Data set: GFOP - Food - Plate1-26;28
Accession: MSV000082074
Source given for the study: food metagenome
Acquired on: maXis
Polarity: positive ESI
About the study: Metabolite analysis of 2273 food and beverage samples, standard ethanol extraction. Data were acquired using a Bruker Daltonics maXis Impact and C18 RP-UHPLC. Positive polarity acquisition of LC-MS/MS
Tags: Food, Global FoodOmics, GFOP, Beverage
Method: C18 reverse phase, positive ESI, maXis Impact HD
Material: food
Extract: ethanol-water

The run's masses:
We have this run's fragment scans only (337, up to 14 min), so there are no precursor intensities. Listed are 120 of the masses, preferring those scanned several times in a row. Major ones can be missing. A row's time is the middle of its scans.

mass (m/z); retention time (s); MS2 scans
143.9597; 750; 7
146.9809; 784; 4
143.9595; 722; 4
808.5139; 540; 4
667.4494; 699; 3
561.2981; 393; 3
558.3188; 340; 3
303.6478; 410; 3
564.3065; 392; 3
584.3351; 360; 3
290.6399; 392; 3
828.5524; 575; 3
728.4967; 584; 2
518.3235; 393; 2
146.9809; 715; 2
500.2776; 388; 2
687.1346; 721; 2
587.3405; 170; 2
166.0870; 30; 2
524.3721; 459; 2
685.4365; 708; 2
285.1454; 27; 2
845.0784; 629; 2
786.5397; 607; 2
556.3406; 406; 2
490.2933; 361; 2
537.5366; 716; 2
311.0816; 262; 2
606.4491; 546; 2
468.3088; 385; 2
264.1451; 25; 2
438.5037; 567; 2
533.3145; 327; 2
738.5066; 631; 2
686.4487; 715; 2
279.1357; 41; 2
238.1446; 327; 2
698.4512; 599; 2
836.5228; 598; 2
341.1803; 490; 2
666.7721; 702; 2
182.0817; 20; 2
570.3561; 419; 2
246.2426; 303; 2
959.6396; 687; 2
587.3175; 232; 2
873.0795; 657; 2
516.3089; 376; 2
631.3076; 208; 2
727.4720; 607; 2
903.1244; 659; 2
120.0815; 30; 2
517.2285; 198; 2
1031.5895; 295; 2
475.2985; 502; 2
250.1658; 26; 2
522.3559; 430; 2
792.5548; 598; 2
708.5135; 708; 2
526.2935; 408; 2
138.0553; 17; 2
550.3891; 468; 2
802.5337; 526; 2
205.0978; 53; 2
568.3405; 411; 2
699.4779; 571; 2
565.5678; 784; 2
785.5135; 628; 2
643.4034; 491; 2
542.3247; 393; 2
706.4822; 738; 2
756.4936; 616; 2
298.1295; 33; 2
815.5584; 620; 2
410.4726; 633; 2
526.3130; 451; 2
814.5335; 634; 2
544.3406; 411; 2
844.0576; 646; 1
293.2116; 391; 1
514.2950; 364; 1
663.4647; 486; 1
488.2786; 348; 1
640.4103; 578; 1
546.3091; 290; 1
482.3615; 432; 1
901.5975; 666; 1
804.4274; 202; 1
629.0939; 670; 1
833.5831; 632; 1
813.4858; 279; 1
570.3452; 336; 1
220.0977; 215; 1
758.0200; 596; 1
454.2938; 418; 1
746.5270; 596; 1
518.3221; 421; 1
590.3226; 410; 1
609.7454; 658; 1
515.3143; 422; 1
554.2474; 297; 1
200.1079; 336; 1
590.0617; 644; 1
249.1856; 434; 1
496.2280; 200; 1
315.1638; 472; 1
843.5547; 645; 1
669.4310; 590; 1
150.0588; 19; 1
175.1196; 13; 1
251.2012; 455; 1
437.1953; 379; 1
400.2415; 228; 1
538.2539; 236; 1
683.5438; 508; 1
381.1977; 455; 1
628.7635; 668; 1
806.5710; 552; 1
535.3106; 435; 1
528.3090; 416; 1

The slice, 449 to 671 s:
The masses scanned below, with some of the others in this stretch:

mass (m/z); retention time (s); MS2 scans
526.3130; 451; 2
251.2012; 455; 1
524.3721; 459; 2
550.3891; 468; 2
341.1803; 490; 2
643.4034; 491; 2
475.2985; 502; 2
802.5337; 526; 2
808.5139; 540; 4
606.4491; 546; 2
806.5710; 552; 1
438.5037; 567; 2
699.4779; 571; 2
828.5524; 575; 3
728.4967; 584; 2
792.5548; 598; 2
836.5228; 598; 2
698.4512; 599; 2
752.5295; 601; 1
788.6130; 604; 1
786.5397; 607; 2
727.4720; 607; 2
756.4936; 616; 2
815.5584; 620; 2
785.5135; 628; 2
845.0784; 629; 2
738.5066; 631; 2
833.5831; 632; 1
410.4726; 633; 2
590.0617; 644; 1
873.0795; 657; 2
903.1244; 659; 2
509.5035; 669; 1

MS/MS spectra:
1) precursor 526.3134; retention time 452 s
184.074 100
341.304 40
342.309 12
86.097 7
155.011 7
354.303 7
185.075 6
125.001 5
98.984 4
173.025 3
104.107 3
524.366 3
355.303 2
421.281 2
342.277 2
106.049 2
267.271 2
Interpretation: A weak lead: LPS 18:0, C24H48NO9P, [M+H]+.
Fragment ions:
354.303 C21H40NO3+
184.074 C5H15NO4P+
155.011 C3H8O5P+
125.001 C2H6O4P+
98.984 H4O4P+
86.097 C5H12N+

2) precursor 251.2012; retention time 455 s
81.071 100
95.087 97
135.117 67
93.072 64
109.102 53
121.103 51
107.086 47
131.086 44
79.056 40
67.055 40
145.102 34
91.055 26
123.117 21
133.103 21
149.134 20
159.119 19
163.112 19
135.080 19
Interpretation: Best ion formula, uncertain: C16H27O2+. Another ion of the same compound would help confirm this.
Fragment ions:
163.112 C11H15O+ (C5H12O lost)
135.117 C10H15+
131.086 C10H11+
123.117 C9H15+
121.103 C9H13+
109.102 C8H13+
107.086 C8H11+
95.087 C7H11+
91.055 C7H7+
67.055 C5H7+

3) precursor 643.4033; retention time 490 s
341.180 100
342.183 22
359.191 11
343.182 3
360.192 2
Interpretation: No annotation.

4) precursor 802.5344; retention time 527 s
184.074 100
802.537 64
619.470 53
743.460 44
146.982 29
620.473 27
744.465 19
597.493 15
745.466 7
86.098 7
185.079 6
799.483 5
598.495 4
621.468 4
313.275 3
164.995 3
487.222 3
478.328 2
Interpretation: Composition C44H78NNaO8P+; not identified further. Class: Glycerophospholipids.
Fragment ions:
802.537 precursor
597.493 C39H65O4+
146.982 C2H5NaO4P+
86.098 C5H12N+

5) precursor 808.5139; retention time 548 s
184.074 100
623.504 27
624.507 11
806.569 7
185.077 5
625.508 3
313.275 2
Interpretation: Likely formula C44H74NO10P ([M+H]+, ion C44H75NO10P+).
Fragment ions:
184.074 C5H15NO4P+

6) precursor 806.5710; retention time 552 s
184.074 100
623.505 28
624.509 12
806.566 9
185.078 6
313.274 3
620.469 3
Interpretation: Level 3: PC 38:6 | C46H80NO8P | [M+H]+.
Fragment ions:
806.566 precursor
184.074 C5H15NO4P+

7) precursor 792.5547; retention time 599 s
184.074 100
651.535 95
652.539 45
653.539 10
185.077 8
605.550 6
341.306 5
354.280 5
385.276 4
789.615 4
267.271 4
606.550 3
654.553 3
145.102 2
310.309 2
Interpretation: Composition C45H79NO8P+; not identified further. Class: Glycerophospholipids.
Fragment ions:
341.306 C21H41O3+
184.074 C5H15NO4P+

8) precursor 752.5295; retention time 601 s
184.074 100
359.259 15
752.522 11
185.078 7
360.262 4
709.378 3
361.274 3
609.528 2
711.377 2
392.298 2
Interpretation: Likely formula C42H74NO8P ([M+H]+, ion C42H75NO8P+). Class: Glycerophospholipids.
Fragment ions:
752.522 precursor
359.259 C23H35O3+
184.074 C5H15NO4P+

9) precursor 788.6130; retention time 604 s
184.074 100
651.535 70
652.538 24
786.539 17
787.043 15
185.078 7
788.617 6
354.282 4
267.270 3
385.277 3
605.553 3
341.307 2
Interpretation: Likely formula C44H86NO8P ([M+H]+, ion C44H87NO8P+).
Fragment ions:
788.617 precursor
184.074 C5H15NO4P+

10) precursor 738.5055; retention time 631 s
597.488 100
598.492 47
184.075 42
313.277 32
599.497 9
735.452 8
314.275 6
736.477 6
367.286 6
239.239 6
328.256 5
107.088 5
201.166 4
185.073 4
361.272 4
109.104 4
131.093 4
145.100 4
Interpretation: Composition C41H73NO8P+; not identified further. Class: Glycerophospholipids.
Fragment ions:
367.286 C22H39O4+
313.277 C19H37O3+
239.239 C16H31O+
184.075 C5H15NO4P+

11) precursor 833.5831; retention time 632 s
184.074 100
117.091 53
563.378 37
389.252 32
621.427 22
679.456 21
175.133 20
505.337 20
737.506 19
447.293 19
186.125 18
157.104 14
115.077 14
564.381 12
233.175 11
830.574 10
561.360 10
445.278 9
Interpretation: Best ion formula, uncertain: C47H82N2O8P+.
Fragment ions:
737.506 C44H70N2O5P+
621.427 C31H62N2O8P+
563.378 C32H54NO5P+•
233.175 C12H25O4+
184.074 C5H15NO4P+
175.133 C9H19O3+
117.091 C6H13O2+
115.077 C6H11O2+

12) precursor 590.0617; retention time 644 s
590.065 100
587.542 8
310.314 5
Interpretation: Likely inorganic or metal-containing ion. A better scan would help confirm this.

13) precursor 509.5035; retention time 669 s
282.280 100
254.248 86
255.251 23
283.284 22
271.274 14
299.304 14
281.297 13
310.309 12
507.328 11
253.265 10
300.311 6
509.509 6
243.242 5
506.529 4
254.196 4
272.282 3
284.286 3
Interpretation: Likely formula C32H64N2O2 ([M+H]+, ion C32H65N2O2+).
Fragment ions:
509.509 precursor
282.280 C18H36NO+
281.297 C18H37N2+
271.274 C16H35N2O+
254.248 C16H32NO+
253.265 C16H33N2+
Ranked candidates for C32H64N2O2 [M+H]+:
N-[2-(tetradecanoylamino)ethyl]hexadecanamide, CCCCCCCCCCCCCCCC(=O)NCCNC(=O)CCCCCCCCCCCCC (0.50)
none of these (0.50)

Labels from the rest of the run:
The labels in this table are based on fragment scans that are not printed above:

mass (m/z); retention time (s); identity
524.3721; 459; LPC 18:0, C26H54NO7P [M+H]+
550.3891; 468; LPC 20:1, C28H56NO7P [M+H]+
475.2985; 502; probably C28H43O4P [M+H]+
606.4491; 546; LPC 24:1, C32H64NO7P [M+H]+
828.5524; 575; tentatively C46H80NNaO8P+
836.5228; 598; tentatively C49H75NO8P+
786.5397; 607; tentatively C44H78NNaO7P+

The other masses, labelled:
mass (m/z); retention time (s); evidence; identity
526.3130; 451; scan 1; tentatively LPS 18:0, C24H48NO9P [M+H]+
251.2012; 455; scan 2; tentatively C16H27O2+
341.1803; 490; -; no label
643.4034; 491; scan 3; no label
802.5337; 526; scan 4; C44H78NNaO8P+
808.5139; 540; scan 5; probably C44H74NO10P [M+H]+
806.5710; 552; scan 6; PC 38:6, C46H80NO8P [M+H]+
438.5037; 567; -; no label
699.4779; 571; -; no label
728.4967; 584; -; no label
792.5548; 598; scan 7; C45H79NO8P+
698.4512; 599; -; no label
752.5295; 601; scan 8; probably C42H74NO8P [M+H]+
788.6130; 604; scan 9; probably C44H86NO8P [M+H]+
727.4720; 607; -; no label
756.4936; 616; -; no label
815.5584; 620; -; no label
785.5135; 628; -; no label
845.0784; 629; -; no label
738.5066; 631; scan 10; C41H73NO8P+
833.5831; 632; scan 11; tentatively C47H82N2O8P+
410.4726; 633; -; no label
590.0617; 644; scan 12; probably an inorganic or metal-containing ion
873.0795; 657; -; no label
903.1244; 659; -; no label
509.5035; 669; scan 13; probably C32H64N2O2 [M+H]+